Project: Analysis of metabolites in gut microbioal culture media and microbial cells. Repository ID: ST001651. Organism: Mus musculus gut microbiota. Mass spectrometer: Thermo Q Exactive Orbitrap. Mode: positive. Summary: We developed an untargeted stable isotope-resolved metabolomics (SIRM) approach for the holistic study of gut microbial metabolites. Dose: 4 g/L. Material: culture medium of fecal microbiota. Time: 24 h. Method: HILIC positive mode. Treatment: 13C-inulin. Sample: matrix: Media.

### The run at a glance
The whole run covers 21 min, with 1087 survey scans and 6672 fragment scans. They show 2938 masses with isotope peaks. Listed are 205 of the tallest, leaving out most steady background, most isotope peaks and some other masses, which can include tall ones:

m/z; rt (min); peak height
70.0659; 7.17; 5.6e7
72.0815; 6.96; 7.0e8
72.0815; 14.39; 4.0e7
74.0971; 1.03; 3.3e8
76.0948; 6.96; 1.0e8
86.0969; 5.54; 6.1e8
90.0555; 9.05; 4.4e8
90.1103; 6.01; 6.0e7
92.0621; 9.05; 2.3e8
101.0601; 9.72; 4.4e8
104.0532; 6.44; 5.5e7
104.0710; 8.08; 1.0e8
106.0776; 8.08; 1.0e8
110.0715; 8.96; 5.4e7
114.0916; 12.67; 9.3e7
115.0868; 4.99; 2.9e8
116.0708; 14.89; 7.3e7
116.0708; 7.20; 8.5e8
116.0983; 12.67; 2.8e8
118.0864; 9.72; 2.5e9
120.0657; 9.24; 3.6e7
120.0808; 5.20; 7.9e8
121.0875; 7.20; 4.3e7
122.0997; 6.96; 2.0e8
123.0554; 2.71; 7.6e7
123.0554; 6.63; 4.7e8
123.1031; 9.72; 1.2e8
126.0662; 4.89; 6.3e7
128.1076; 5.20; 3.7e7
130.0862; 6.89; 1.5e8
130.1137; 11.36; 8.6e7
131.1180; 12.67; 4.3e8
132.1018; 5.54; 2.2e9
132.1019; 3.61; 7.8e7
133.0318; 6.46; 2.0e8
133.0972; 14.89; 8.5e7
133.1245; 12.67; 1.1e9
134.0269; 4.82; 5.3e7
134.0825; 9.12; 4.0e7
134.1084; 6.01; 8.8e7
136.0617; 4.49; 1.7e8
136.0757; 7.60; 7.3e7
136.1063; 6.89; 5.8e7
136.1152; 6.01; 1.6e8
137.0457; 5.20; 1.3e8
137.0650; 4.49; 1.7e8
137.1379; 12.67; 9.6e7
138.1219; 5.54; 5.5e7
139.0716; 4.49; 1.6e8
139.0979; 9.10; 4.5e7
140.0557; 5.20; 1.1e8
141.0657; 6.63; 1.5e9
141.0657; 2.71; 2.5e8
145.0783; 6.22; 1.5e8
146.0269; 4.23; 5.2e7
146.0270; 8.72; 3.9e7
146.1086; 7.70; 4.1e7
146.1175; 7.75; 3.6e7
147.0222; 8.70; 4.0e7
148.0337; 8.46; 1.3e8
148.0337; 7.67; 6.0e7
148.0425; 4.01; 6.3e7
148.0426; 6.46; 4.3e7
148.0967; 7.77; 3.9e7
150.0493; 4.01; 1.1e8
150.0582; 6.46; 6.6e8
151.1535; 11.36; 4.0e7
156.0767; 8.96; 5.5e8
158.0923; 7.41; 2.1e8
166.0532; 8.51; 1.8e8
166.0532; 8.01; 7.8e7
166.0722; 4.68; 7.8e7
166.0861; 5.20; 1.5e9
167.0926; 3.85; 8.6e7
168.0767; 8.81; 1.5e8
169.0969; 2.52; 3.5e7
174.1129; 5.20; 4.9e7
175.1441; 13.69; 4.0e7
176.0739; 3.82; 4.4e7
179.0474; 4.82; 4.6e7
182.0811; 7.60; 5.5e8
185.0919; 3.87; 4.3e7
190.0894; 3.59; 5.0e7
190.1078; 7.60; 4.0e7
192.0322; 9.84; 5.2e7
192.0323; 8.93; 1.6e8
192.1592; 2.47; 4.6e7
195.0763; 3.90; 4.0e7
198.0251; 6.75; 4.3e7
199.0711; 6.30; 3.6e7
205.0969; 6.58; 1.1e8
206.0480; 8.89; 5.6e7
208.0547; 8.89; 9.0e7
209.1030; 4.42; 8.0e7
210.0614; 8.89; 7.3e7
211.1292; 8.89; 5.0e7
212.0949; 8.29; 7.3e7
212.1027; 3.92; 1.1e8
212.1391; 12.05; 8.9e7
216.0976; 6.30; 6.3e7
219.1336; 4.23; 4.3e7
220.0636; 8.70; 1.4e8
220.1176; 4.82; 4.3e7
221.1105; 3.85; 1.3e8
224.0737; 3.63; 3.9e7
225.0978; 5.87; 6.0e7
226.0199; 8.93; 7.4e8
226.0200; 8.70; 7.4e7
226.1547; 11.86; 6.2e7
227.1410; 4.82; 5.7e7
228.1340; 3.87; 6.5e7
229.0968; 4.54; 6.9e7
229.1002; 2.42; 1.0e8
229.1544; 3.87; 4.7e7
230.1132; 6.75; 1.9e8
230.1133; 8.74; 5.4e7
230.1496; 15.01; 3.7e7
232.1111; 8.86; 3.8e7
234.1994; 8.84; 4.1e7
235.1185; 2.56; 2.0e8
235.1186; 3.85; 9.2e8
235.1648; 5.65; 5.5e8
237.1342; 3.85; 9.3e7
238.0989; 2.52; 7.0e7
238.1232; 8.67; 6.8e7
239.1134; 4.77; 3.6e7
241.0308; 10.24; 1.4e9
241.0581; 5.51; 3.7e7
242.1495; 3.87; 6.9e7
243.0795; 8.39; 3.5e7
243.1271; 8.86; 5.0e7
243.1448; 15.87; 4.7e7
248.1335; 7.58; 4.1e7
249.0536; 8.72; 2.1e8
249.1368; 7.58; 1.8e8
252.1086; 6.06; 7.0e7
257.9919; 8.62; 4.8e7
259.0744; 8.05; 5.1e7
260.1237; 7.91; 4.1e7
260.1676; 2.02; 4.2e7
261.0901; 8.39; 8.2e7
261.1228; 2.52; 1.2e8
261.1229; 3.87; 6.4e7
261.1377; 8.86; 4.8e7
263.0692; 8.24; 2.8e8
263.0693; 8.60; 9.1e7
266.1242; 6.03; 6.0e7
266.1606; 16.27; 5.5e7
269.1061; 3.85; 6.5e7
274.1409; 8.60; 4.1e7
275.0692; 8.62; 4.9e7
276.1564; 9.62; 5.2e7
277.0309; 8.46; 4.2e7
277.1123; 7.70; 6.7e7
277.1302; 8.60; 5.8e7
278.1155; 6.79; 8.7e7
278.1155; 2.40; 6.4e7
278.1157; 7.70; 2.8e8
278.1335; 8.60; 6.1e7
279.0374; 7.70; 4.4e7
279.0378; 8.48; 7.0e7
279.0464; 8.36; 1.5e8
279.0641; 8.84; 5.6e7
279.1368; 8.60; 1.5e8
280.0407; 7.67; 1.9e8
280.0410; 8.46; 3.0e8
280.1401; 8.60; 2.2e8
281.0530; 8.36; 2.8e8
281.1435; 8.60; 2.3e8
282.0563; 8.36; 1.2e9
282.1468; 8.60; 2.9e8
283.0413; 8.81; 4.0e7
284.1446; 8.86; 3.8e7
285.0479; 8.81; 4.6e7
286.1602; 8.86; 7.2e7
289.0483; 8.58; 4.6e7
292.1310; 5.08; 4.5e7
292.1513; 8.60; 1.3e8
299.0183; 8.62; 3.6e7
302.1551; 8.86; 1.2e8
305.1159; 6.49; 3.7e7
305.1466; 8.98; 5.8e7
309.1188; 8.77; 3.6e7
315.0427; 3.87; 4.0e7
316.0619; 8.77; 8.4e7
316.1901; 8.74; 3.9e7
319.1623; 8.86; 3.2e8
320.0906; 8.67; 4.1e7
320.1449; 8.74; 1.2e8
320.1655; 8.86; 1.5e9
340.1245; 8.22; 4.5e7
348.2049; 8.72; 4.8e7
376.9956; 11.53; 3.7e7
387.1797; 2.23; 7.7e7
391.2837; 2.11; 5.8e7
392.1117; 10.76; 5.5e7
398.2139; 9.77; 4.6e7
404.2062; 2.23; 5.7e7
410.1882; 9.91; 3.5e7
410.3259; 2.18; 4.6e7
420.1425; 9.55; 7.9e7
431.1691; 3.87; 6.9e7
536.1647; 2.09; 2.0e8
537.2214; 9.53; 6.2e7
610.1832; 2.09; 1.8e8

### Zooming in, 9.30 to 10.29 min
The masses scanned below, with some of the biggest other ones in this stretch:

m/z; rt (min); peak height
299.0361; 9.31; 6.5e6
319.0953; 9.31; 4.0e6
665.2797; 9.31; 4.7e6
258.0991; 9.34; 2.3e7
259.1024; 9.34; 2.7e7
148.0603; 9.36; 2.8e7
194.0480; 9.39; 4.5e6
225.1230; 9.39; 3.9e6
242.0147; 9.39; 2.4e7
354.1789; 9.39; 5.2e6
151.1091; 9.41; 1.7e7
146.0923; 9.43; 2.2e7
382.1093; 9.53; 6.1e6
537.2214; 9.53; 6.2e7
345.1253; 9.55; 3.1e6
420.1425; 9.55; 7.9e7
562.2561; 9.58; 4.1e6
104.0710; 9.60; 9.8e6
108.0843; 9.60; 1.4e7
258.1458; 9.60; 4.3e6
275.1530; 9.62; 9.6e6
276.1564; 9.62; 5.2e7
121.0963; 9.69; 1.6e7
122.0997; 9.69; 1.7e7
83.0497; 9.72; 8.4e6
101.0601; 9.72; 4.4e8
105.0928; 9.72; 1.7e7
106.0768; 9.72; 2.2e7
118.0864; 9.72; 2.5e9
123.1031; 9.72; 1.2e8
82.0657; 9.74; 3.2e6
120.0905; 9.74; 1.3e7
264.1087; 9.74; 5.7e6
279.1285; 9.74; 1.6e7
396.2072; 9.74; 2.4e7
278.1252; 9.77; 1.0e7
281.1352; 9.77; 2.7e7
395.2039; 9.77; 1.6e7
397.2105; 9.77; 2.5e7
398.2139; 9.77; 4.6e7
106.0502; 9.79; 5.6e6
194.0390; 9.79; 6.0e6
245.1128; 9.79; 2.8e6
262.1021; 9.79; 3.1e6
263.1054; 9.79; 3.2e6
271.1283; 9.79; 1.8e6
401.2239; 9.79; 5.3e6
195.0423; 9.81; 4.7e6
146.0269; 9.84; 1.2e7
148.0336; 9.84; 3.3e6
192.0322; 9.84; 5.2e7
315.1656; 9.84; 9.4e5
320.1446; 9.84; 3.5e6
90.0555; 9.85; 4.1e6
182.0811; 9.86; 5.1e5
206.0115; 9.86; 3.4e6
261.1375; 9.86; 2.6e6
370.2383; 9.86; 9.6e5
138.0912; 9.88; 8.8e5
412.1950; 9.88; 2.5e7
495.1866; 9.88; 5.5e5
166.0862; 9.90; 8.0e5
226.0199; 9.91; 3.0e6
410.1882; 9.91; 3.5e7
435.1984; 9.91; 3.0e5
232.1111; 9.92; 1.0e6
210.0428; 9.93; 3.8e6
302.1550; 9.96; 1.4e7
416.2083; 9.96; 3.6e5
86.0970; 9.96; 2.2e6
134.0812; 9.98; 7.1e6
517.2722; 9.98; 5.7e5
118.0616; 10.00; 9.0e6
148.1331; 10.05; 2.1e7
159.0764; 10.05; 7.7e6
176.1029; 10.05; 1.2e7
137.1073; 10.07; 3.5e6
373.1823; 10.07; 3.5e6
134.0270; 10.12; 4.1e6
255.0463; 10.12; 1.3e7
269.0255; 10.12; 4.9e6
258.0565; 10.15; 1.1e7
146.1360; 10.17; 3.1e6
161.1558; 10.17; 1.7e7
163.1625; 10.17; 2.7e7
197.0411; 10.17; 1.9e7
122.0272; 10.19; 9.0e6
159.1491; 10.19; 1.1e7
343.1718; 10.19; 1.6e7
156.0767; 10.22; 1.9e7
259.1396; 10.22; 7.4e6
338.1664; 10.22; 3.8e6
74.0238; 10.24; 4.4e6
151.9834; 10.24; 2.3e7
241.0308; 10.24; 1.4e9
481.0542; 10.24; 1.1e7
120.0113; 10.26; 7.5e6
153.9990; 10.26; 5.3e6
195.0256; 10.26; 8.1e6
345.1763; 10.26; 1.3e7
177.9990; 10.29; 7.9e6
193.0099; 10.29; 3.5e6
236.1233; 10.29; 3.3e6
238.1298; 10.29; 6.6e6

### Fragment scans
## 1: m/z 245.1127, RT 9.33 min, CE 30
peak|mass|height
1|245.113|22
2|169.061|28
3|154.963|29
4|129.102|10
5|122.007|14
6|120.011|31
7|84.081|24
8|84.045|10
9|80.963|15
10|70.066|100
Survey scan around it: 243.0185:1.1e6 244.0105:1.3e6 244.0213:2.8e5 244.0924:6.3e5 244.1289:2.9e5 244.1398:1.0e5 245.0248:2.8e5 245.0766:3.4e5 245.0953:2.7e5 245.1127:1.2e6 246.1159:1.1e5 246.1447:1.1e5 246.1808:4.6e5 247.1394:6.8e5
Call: Ion formula probably C10H17N2O5+.
Peaks: 70.066 C4H8N+; 84.045 C4H6NO+; 84.081 C5H10N+; 129.102 C6H13N2O+; 169.061 C7H9N2O3+ (C3H8O2 lost); 245.113 C10H17N2O5+ precursor

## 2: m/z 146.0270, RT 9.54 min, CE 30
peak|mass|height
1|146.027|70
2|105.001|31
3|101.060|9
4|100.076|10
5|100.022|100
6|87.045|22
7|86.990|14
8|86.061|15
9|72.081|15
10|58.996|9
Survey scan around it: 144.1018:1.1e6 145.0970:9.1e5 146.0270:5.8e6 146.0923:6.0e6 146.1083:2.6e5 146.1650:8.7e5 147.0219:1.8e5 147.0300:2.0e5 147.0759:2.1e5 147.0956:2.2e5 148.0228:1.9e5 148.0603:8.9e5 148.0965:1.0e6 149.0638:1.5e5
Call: The ion is C5H8NO2S+. Class: Carboxylic acids and derivatives.
Peaks: 58.996 C2H3S+ (C3H5NO2 lost); 86.061 C4H8NO+ (COS lost); 86.990 C3H3OS+ (C2H5NO lost); 87.045 C4H7O2+ (CHNS lost); 100.022 C4H6NS+ (CH2O2 lost); 105.001 C3H5O2S+ (C2H3N lost); 146.027 C5H8NO2S+ precursor

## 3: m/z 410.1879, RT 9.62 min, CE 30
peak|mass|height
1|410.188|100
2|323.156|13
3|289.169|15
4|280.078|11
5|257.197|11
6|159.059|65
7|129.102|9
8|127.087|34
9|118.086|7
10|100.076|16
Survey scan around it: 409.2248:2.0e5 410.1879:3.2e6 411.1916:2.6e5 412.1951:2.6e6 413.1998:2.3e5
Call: Tentative formulas, best first: C20H26F2N3O4+, score 0.84. Top candidate: [M+H]+ of C20H25F2N3O4. If C20H26F2N3O4+: peaks explained: 280.078 C14H12F2NO3+, 159.059 C3H9F2N2O3+, 129.102 C6H13N2O+, 127.087 C6H11N2O+, 118.086 C5H12NO2+, 100.076 C5H10NO+. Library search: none.

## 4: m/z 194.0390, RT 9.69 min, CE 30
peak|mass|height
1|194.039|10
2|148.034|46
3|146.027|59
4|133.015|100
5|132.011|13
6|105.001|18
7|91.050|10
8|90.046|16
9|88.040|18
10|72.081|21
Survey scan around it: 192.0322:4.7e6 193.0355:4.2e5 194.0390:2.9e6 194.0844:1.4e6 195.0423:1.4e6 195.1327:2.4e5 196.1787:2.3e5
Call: The ion is C6H10NO4S+. What was isolated is the M+2 isotope of that ion.

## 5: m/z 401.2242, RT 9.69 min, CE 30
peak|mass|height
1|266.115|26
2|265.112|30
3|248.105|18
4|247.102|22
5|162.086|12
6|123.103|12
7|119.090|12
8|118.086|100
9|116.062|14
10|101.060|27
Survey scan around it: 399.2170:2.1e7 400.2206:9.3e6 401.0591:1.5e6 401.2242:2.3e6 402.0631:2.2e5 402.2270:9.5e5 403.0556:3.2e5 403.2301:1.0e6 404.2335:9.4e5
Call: Low-mass fragments fit 118.086 C5H12NO2+, 101.060 C5H9O2+. No formula scored well. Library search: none.

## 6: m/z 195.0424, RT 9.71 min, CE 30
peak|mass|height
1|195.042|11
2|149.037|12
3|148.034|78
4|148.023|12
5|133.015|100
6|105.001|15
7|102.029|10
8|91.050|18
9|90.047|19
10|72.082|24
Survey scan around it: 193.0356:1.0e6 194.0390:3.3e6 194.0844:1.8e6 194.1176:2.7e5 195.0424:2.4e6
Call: Low-mass fragments fit 72.082 C4H10N+. No formula scored well. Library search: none.

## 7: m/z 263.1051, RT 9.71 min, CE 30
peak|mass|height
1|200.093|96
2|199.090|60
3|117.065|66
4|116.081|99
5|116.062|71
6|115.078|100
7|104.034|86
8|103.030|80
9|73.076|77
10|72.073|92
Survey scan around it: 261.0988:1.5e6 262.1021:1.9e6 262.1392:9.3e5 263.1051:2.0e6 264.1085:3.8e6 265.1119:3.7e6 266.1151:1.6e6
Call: Mass differences fit CH2O2 + H2O to 199.090. Low-mass fragments fit 104.034 C3H6NO3+, 73.076 C3H9N2+. No formula scored well. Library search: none.

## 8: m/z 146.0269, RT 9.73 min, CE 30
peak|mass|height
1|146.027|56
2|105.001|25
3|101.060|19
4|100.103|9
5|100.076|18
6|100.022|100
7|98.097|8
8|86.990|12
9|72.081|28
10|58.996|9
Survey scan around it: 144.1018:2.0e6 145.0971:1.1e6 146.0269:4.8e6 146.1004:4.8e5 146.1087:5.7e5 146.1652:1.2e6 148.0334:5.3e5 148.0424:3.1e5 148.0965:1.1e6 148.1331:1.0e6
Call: C5H8NO2S+; most likely C5H7NO2S as [M+H]+. No structure assigned. Class: Carboxylic acids and derivatives.
Peaks: 58.996 C2H3S+ (C3H5NO2 lost); 86.990 C3H3OS+ (C2H5NO lost); 100.022 C4H6NS+ (CH2O2 lost); 105.001 C3H5O2S+ (C2H3N lost); 146.027 C5H8NO2S+ precursor

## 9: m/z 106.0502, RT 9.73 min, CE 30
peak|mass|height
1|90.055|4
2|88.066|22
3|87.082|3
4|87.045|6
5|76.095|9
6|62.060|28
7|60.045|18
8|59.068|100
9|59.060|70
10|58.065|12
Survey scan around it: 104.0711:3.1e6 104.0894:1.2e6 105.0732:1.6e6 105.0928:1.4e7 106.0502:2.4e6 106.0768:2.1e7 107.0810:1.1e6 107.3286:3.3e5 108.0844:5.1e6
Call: The ion is C3H8NO3+. A better scan would help confirm this. Much of the strong signal is not assigned to this ion. The spectrum may be mixed.

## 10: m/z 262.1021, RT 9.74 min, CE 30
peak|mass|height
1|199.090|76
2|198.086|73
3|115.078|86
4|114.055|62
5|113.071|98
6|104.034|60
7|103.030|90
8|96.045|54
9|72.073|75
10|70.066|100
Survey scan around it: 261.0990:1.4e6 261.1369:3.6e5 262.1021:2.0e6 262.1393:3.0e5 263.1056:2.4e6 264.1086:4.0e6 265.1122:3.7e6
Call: Mass differences fit CH2O2 + H2O to 198.086. Low-mass fragments fit 114.055 C5H8NO2+, 113.071 C5H9N2O+, 104.034 C3H6NO3+, 96.045 C5H6NO+, 70.066 C4H8N+. Commonly read as 70.066 (proline immonium), though other structures fit. No formula scored well. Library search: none.

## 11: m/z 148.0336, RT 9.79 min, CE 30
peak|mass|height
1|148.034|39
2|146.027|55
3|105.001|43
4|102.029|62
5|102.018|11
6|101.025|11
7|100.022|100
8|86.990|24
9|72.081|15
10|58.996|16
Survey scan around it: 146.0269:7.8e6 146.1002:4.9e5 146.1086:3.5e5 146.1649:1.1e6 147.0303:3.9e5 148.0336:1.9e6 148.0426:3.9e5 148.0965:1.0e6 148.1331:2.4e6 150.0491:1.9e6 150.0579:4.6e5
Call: C5H8NO2S+; most likely C5H7NO2S as [M+H]+. No structure assigned. Class: Carboxylic acids and derivatives. What was isolated is the M+2 isotope of that ion. The spectrum may be mixed.

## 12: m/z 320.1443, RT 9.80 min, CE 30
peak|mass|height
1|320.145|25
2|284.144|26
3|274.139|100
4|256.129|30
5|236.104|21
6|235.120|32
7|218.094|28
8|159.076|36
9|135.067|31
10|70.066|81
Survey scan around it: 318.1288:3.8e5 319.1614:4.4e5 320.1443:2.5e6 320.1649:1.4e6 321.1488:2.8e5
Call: Ion formula probably C12H22N3O7+. This ion alone may not settle the call.
Peaks: 70.066 C4H8N+; 159.076 C6H11N2O3+; 218.094 C11H12N3O2+; 236.104 C11H14N3O3+; 256.129 C11H18N3O4+ (CH2O2 + H2O lost); 274.139 C11H20N3O5+ (CH2O2 lost); 320.145 C12H22N3O7+ precursor

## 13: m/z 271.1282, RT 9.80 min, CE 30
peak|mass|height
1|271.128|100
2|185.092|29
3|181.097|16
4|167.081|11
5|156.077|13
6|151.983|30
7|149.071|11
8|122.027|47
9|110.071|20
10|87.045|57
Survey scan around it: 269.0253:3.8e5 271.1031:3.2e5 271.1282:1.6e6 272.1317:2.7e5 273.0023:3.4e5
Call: Low-mass fragments fit 110.071 C5H8N3+, 87.045 C4H7O2+. Commonly read as 110.071 (histidine immonium), though other structures fit. No formula scored well. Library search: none.

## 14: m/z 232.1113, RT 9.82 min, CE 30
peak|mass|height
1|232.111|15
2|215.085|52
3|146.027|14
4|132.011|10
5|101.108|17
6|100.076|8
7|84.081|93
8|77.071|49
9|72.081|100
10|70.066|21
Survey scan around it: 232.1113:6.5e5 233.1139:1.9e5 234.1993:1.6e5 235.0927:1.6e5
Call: Mass differences fit NH3 to 215.085. Low-mass fragments fit 101.108 C5H13N2+, 100.076 C5H10NO+, 84.081 C5H10N+, 77.071 C2H9N2O+, 72.081 C4H10N+, 70.066 C4H8N+. Commonly read as 84.081 (lysine or pipecolate immonium), 70.066 (proline immonium), though other structures fit. No formula scored well. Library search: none.

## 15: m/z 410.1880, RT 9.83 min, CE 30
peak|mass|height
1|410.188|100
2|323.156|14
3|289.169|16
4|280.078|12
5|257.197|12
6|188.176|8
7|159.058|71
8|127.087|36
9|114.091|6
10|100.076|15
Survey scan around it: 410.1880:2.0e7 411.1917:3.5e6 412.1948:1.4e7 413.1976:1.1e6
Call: Low-mass fragments fit 100.076 C5H10NO+. No formula scored well. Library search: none.

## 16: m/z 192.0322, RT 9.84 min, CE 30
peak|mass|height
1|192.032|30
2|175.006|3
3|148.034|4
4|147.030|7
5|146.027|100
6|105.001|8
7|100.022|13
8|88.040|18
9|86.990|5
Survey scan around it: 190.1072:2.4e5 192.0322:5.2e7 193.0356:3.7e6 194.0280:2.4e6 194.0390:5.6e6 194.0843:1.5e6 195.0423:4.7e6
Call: [M+H]+ of C6H9NO4S; best candidate, uncertain: 2-methyl-1,3-thiazolidine-2,4-dicarboxylic acid, CC1(C(=O)O)NC(C(=O)O)CS1. Class: Carboxylic acids and derivatives.
Peaks: 86.990 C3H3OS+; 88.040 C3H6NO2+; 100.022 C4H6NS+ (C2H4O4 lost); 105.001 C3H5O2S+ (C3H5NO2 lost); 146.027 C5H8NO2S+ (CH2O2 lost); 192.032 C6H10NO4S+ precursor
Candidates for C6H9NO4S [M+H]+, with the chance of each: 0.50 2-methyl-1,3-thiazolidine-2,4-dicarboxylic acid, CC1(C(=O)O)NC(C(=O)O)CS1; 0.08 2-(carboxymethyl)-1,3-thiazolidine-4-carboxylic acid, O=C(O)CC1NC(C(=O)O)CS1; 0.05 2-methyl-1,3-thiazolidine-2,5-dicarboxylic acid, CC1(C(=O)O)NCC(C(=O)O)S1; 0.04 thiomorpholine-3,5-dicarboxylic acid, O=C(O)C1CSCC(C(=O)O)N1; 0.33 something else

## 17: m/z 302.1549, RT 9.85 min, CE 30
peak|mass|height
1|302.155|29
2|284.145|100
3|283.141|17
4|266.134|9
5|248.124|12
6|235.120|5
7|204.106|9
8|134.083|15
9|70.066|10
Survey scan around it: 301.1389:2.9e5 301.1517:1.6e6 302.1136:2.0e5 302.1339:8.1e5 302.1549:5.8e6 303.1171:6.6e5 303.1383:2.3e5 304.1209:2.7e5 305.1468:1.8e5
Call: Mass differences fit H2O to 284.145, 3 H2O to 248.124. Low-mass fragments fit 70.066 C4H8N+. No formula scored well. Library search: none.

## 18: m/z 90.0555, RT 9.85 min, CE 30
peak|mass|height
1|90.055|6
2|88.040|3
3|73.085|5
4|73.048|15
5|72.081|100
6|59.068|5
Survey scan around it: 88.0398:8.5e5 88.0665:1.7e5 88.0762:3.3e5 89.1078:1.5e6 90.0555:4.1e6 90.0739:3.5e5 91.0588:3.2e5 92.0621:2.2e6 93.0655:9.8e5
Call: The ion is C3H8NO2+. Much of the strong signal is not assigned to this ion.

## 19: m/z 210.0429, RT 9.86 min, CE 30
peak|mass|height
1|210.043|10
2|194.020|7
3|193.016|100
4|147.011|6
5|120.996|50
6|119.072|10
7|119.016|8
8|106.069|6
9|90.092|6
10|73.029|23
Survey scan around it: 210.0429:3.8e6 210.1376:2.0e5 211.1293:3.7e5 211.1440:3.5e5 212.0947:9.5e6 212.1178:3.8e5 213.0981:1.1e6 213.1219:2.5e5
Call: The ion is C6H12NO5S+. Class: Carboxylic acids and derivatives.
Peaks: 73.029 C3H5O2+; 90.092 C4H12NO+; 119.016 C4H7O2S+ (C2H5NO3 lost); 120.996 C3H5O3S+ (C3H7NO2 lost); 147.011 C5H7O3S+ (CH5NO2 lost); 193.016 C6H9O5S+ (NH3 lost); 210.043 C6H12NO5S+ precursor

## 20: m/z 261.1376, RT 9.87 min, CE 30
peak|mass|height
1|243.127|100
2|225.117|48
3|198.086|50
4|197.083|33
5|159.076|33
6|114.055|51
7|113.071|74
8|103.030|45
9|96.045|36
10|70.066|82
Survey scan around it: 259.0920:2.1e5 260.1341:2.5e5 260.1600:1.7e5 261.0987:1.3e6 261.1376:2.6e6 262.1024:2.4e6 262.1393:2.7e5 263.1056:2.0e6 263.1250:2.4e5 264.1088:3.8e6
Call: Mass differences fit H2O to 243.127, 2 H2O to 225.117. Tentative formulas, best first: C10H21N4O2S+, score 0.66. Top candidate: [M+H]+ of C10H20N4O2S. If C10H21N4O2S+: fragments: 243.127 C10H19N4OS+, 225.117 C10H17N4S+, 114.055 C5H8NO2+, 113.071 C5H9N2O+, 96.045 C5H6NO+, 70.066 C4H8N+. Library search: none.

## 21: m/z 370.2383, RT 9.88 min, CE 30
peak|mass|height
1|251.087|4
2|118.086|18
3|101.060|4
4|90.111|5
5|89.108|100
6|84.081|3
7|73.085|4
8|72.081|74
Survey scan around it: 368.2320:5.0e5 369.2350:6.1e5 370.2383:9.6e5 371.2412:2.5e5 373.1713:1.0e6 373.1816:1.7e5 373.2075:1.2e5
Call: Low-mass fragments fit 118.086 C5H12NO2+, 89.108 C4H13N2+, 72.081 C4H10N+. No formula scored well. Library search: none.

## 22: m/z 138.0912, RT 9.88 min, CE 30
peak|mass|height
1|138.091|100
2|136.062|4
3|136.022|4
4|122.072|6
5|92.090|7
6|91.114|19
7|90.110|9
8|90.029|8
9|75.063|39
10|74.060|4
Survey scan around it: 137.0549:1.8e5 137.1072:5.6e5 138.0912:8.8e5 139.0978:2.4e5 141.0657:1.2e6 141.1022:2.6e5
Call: Ion formula probably C8H12NO+.

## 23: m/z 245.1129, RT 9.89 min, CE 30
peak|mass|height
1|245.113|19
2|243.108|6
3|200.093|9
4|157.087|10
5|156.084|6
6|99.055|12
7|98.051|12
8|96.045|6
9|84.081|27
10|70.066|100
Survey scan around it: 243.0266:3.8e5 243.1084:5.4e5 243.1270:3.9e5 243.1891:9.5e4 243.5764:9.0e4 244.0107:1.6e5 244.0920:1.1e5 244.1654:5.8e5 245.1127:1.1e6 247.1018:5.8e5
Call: [M+H]+ of C10H16N2O5; a weak lead is Prolylglutamic acid, O=C(O)CCC(NC(=O)C1CCCN1)C(=O)O or something close to it. Class: Carboxylic acids and derivatives. A better scan would help confirm this.
Peaks: 70.066 C4H8N+; 84.081 C5H10N+; 96.045 C5H6NO+; 99.055 C4H7N2O+; 200.093 C9H14NO4+ (CH3NO lost); 245.113 C10H17N2O5+ precursor

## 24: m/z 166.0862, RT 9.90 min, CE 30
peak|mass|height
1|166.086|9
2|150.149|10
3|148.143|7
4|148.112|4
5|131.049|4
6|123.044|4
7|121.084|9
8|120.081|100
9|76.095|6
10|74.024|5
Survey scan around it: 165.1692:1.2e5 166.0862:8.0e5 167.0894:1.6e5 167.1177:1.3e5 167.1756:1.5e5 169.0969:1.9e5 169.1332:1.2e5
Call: The ion is C9H12NO2+.
Peaks: 74.024 C2H4NO2+ (C7H8 lost); 120.081 C8H10N+ (CH2O2 lost); 123.044 C7H7O2+ (C2H5N lost); 166.086 C9H12NO2+ precursor

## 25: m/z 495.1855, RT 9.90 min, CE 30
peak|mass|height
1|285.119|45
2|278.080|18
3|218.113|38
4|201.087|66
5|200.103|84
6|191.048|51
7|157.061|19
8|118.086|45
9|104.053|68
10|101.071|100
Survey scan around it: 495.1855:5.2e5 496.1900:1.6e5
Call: Low-mass fragments fit 157.061 C6H9N2O3+, 118.086 C5H12NO2+, 101.071 C4H9N2O+. No formula scored well. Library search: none.

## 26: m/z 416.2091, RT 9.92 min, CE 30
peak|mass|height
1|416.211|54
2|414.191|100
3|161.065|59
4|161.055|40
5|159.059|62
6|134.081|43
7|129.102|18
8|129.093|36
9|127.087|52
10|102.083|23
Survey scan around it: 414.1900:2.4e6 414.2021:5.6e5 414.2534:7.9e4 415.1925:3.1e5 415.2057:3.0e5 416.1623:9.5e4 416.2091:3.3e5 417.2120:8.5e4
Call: Low-mass fragments fit 134.081 C5H12NO3+. No formula scored well. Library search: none.

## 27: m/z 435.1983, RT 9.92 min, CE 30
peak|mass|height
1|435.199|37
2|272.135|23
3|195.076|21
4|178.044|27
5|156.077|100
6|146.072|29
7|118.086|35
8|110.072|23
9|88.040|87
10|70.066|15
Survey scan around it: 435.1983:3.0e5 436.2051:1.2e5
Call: Low-mass fragments fit 156.077 C6H10N3O2+, 118.086 C5H12NO2+, 88.040 C3H6NO2+, 70.066 C4H8N+. Tentative formulas, best first: C19H27N6O6+, score 0.44. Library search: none.

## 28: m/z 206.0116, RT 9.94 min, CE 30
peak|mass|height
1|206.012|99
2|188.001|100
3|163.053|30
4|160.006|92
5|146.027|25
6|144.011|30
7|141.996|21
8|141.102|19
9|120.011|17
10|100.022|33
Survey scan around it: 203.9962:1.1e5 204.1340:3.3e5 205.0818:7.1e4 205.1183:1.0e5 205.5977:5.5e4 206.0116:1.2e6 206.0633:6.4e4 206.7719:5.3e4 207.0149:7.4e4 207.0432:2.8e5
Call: C6H8NO5S+; most likely C6H7NO5S as [M+H]+. No structure assigned. Class: Carboxylic acids and derivatives.
Peaks: 100.022 C4H6NS+; 120.011 C3H6NO2S+ (C3H2O3 lost); 141.996 C5H4NO2S+ (CH2O2 + H2O lost); 144.011 C5H6NO2S+ (CH2O3 lost); 160.006 C5H6NO3S+ (CH2O2 lost); 188.001 C6H6NO4S+ (H2O lost); 206.012 C6H8NO5S+ precursor
Candidates for C6H7NO5S [M+H]+, with the chance of each: 0.20 O=C(O)C1=NC(C(=O)O)CS(=O)C1 (in silico); 0.80 something else

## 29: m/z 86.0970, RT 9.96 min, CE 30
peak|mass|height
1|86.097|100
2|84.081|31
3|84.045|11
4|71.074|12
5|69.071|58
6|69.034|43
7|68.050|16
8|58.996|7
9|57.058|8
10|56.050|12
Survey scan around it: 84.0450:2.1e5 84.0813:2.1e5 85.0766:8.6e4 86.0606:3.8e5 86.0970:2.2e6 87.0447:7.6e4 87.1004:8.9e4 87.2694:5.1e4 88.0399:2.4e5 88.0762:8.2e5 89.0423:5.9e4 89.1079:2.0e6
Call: C5H12N+; most likely C5H11N as [M+H]+. No structure assigned.

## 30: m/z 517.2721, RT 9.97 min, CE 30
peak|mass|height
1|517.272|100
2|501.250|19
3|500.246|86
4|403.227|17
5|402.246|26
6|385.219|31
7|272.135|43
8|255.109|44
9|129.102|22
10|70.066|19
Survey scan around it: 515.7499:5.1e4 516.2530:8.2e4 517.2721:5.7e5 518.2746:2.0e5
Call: C20H37N8O8+; most likely C20H36N8O8 as [M+H]+. No structure assigned. Class: Polypeptides.
Peaks: 70.066 C4H8N+; 129.102 C6H13N2O+; 385.219 C16H29N6O5+; 402.246 C16H32N7O5+; 403.227 C11H31N8O8+; 500.246 C20H34N7O8+ (NH3 lost); 517.272 C20H37N8O8+ precursor

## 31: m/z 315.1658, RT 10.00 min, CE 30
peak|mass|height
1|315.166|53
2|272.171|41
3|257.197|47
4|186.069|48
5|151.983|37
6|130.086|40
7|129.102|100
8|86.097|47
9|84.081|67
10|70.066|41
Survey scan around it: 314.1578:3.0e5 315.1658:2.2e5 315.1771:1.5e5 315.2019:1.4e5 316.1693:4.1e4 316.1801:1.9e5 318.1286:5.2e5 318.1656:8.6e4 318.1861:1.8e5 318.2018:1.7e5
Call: Ion formula probably C13H23N4O5+. A better scan would help confirm this. The spectrum may be mixed.
Peaks: 70.066 C4H8N+; 84.081 C5H10N+; 86.097 C5H12N+; 129.102 C6H13N2O+; 130.086 C6H12NO2+; 315.166 C13H23N4O5+ precursor

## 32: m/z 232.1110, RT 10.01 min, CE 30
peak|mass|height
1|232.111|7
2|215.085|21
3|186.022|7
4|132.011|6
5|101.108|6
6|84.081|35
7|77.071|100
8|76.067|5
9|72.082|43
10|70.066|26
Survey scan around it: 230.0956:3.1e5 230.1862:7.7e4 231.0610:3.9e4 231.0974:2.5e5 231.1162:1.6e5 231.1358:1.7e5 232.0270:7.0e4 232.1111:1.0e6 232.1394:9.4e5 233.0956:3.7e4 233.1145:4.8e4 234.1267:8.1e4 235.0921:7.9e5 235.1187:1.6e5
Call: C9H18N3O2S+; most likely C9H17N3O2S as [M+H]+. No structure assigned.
Peaks: 70.066 C4H8N+; 72.082 C4H10N+; 77.071 C2H9N2O+; 84.081 C5H10N+; 101.108 C5H13N2+; 132.011 C4H6NO2S+; 215.085 C9H15N2O2S+ (NH3 lost); 232.111 C9H18N3O2S+ precursor

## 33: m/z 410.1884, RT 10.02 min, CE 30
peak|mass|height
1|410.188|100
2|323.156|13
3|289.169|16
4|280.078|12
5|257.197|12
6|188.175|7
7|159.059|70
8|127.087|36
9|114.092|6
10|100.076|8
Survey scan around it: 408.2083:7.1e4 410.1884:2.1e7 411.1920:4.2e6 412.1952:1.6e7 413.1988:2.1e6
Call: Formula only (level 4): C20H25F2N3O4, [M+H]+.
Peaks: 100.076 C5H10NO+; 114.092 C6H12NO+; 127.087 C6H11N2O+; 159.059 C3H9F2N2O3+; 188.175 C9H22N3O+; 280.078 C14H12F2NO3+; 410.188 C20H26F2N3O4+ precursor

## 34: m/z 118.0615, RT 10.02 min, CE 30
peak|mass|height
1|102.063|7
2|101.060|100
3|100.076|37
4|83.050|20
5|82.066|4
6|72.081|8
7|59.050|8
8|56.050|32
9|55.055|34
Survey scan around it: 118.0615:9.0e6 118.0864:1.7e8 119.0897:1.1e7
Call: Ion formula probably C3H8N3O2+. The call may need more than this one scan. Much of the strong signal is not assigned to this ion. The spectrum may be mixed.

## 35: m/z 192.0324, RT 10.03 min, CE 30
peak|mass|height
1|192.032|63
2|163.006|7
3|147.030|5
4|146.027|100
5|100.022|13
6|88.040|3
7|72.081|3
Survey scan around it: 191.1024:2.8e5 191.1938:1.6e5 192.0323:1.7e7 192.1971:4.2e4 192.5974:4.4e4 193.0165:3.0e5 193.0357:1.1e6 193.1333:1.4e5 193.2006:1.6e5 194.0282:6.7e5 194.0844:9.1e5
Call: C6H10NO4S+; most likely C6H9NO4S as [M+H]+. No structure assigned. Class: Carboxylic acids and derivatives.
Peaks: 100.022 C4H6NS+ (C2H4O4 lost); 146.027 C5H8NO2S+ (CH2O2 lost); 163.006 C5H7O4S+ (CH3N lost); 192.032 C6H10NO4S+ precursor
Candidates for C6H9NO4S [M+H]+, with the chance of each: 0.19 thiomorpholine-2,5-dicarboxylic acid, O=C(O)C1CSC(C(=O)O)CN1; 0.19 2-methyl-1,3-thiazolidine-2,4-dicarboxylic acid, CC1(C(=O)O)NC(C(=O)O)CS1; 0.06 thiomorpholine-3,5-dicarboxylic acid, O=C(O)C1CSCC(C(=O)O)N1; 0.04 2-(carboxymethyl)-1,3-thiazolidine-4-carboxylic acid, O=C(O)CC1NC(C(=O)O)CS1; 0.52 something else

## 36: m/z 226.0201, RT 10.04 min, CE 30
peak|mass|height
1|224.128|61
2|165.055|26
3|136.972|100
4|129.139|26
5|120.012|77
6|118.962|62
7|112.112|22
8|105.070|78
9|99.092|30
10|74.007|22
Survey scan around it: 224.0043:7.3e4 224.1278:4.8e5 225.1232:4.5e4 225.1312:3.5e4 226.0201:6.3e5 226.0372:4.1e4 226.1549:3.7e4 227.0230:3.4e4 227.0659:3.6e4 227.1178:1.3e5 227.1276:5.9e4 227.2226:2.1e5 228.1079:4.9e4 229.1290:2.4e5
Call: C6H12NO4S2+; most likely C6H11NO4S2 as [M+H]+. No structure assigned. Class: Carboxylic acids and derivatives.
Peaks: 74.007 C2H4NS+; 118.962 C3H3OS2+; 120.012 C3H6NO2S+; 136.972 C3H5O2S2+ (C3H7NO2 lost)
Candidates for C6H11NO4S2 [M+H]+, with the chance of each: 0.12 2-amino-3-(2-carboxyethyldisulfanyl)propanoic acid, NC(CSSCCC(=O)O)C(=O)O (in silico); 0.04 2-amino-3-(1-carboxyethyldisulfanyl)propanoic acid, CC(SSCC(N)C(=O)O)C(=O)O; 0.84 something else

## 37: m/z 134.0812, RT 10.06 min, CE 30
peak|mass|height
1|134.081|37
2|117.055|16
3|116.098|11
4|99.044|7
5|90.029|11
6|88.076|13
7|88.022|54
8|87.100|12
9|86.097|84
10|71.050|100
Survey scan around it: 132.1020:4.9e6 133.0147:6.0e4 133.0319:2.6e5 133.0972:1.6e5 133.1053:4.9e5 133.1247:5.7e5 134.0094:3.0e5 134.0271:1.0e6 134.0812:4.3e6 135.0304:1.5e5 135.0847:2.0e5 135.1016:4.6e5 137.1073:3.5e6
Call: C5H12NO3+; most likely C5H11NO3 as [M+H]+. No structure assigned.

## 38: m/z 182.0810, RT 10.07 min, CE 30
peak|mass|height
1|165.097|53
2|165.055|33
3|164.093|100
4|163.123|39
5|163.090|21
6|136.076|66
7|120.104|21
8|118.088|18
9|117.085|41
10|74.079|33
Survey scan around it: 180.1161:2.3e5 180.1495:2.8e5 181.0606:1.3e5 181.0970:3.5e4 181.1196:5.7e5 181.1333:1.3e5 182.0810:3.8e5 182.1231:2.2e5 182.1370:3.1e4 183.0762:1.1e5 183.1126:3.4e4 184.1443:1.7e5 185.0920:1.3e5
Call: The ion is C9H12NO3+. Much of the strong signal is not assigned to this ion.

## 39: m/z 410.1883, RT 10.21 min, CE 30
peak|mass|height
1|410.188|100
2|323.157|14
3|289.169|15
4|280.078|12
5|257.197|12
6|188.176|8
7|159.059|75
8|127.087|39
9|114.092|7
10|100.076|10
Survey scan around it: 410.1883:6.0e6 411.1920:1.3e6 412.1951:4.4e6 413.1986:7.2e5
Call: Low-mass fragments fit 114.092 C6H12NO+, 100.076 C5H10NO+. No formula scored well. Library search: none.

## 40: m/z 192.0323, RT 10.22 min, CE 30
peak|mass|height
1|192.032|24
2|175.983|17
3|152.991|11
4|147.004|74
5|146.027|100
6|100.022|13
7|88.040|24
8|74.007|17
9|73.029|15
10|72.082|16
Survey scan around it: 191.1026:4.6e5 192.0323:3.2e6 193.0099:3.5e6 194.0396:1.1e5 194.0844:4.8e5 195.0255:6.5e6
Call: C6H10NO4S+; most likely C6H9NO4S as [M+H]+. No structure assigned. Class: Carboxylic acids and derivatives.
Peaks: 72.082 C4H10N+; 73.029 C3H5O2+; 74.007 C2H4NS+; 88.040 C3H6NO2+; 100.022 C4H6NS+ (C2H4O4 lost); 146.027 C5H8NO2S+ (CH2O2 lost); 192.032 C6H10NO4S+ precursor
Candidates for C6H9NO4S [M+H]+, with the chance of each: 0.13 thiomorpholine-3,5-dicarboxylic acid, O=C(O)C1CSCC(C(=O)O)N1; 0.09 2-methyl-1,3-thiazolidine-2,4-dicarboxylic acid, CC1(C(=O)O)NC(C(=O)O)CS1; 0.05 2-(carboxymethyl)-1,3-thiazolidine-4-carboxylic acid, O=C(O)CC1NC(C(=O)O)CS1; 0.73 something else

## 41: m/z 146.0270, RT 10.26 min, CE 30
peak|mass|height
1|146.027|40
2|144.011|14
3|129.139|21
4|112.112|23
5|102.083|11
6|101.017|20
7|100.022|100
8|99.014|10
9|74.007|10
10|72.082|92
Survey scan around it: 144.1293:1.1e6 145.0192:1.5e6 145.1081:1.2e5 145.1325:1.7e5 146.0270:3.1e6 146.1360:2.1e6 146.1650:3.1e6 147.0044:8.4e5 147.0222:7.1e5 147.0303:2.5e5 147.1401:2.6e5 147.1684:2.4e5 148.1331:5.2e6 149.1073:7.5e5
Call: The ion is C5H8NO2S+. The spectrum may be mixed.

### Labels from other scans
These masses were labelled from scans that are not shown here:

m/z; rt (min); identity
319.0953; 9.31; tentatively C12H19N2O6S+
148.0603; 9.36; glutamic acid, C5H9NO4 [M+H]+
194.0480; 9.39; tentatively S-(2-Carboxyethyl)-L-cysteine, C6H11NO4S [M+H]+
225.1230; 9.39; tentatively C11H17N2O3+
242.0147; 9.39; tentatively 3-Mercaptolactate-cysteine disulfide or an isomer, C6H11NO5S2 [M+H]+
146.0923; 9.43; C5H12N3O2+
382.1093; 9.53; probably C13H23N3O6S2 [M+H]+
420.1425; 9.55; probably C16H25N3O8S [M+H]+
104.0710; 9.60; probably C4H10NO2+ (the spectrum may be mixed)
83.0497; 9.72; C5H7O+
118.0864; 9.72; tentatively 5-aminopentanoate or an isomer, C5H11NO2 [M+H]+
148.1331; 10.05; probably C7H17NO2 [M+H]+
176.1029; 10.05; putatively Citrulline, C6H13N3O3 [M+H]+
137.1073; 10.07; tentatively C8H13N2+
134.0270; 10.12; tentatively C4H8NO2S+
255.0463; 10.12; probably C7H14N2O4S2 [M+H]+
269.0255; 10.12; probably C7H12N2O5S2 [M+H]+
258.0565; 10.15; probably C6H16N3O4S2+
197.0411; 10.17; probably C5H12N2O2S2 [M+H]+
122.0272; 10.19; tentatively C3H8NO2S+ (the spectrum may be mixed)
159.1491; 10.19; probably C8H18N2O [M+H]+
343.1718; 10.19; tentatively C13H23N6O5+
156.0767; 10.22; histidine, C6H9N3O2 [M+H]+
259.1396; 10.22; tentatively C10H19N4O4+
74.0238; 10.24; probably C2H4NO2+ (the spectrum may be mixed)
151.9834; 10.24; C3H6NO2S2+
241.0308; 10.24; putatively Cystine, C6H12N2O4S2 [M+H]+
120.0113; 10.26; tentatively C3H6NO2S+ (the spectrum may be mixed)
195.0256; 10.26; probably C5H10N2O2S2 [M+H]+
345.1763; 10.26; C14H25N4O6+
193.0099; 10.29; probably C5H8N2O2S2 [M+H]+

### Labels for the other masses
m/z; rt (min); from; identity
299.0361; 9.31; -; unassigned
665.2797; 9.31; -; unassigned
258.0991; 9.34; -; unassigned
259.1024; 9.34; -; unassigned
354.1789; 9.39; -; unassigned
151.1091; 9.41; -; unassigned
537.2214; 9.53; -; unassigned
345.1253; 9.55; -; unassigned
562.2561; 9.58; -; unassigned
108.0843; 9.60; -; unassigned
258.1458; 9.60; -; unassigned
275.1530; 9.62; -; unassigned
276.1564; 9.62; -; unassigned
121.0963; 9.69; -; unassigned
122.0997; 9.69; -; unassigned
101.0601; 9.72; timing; probably [M+H-NH3]+ of the molecule that gives 118.0864 (tentatively 5-aminopentanoate or an isomer)
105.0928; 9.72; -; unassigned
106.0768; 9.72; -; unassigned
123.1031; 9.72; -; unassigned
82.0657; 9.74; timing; probably [M+H-2H2O]+ of the molecule that gives 118.0864 (tentatively 5-aminopentanoate or an isomer)
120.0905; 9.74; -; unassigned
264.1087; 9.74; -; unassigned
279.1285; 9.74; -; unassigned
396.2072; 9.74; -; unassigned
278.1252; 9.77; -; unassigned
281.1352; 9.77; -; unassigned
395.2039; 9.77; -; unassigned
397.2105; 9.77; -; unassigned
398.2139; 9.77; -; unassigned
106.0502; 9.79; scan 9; probably C3H8NO3+ (the spectrum may be mixed)
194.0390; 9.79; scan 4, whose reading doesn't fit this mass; unassigned
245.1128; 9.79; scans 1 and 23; tentatively Prolylglutamic acid or an isomer, C10H16N2O5 [M+H]+
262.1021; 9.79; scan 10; unassigned
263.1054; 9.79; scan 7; unassigned
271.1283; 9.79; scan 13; unassigned
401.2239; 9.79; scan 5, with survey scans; probably an isotope peak of 399.2173
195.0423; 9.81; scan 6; unassigned
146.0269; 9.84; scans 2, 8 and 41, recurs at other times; probably C5H7NO2S [M+H]+ (perhaps background, or a peak's tail)
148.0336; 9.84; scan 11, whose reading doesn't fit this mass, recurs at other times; unassigned (perhaps background, or a peak's tail)
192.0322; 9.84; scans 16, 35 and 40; tentatively 2-methyl-1,3-thiazolidine-2,4-dicarboxylic acid, C6H9NO4S [M+H]+
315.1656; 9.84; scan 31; tentatively C13H23N4O5+ (the spectrum may be mixed)
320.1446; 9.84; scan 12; tentatively C12H22N3O7+
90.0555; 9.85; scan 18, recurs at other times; probably C3H8NO2+ (the spectrum may be mixed) (perhaps background, or a peak's tail)
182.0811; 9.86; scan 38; probably C9H12NO3+ (the spectrum may be mixed)
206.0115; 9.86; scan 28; probably C6H7NO5S [M+H]+
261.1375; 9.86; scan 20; unassigned
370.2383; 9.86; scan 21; unassigned
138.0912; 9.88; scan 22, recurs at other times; tentatively C8H12NO+ (perhaps background, or a peak's tail)
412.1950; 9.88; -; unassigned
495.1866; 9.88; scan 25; unassigned
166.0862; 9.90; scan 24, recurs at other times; C9H12NO2+ (perhaps background, or a peak's tail)
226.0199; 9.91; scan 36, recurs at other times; probably C6H11NO4S2 [M+H]+ (perhaps background, or a peak's tail)
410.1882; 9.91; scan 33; probably C20H25F2N3O4 [M+H]+
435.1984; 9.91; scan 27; unassigned
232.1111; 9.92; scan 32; probably C9H17N3O2S [M+H]+
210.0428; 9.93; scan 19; C6H12NO5S+
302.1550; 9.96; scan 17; unassigned
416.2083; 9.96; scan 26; unassigned
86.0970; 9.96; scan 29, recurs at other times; probably C5H11N [M+H]+ (perhaps background, or a peak's tail)
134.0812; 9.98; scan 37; probably C5H11NO3 [M+H]+
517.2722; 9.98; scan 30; probably C20H36N8O8 [M+H]+
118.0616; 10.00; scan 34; tentatively C3H8N3O2+ (the spectrum may be mixed)
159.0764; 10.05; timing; probably [M+H-NH3]+ of the molecule that gives 176.1029 (putatively Citrulline)
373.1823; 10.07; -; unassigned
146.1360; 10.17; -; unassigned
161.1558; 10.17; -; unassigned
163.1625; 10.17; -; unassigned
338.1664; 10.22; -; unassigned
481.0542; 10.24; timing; probably [2M+H]+ of the molecule that gives 241.0308 (putatively Cystine)
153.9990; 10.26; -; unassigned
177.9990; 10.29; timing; probably [M+H-NH3]+ of the molecule that gives 195.0256 (C5H10N2O2S2)
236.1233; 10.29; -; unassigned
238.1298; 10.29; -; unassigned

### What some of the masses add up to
- At 9.72 min, 3 masses probably come from one molecule, tentatively 5-aminopentanoate or an isomer (C5H11NO2): 118.0864 [M+H]+, 82.0657 [M+H-2H2O]+ and 101.0601 [M+H-NH3]+.
- At 10.05 min, 2 masses probably come from one molecule, putatively Citrulline (C6H13N3O3): 176.1029 [M+H]+ and 159.0764 [M+H-NH3]+.
- At 10.24 min, 2 masses probably come from one molecule, putatively Cystine (C6H12N2O4S2): 241.0308 [M+H]+ and 481.0542 [2M+H]+.
- At 10.26 min, 2 masses probably come from one molecule, C5H10N2O2S2: 195.0256 [M+H]+ and 177.9990 [M+H-NH3]+.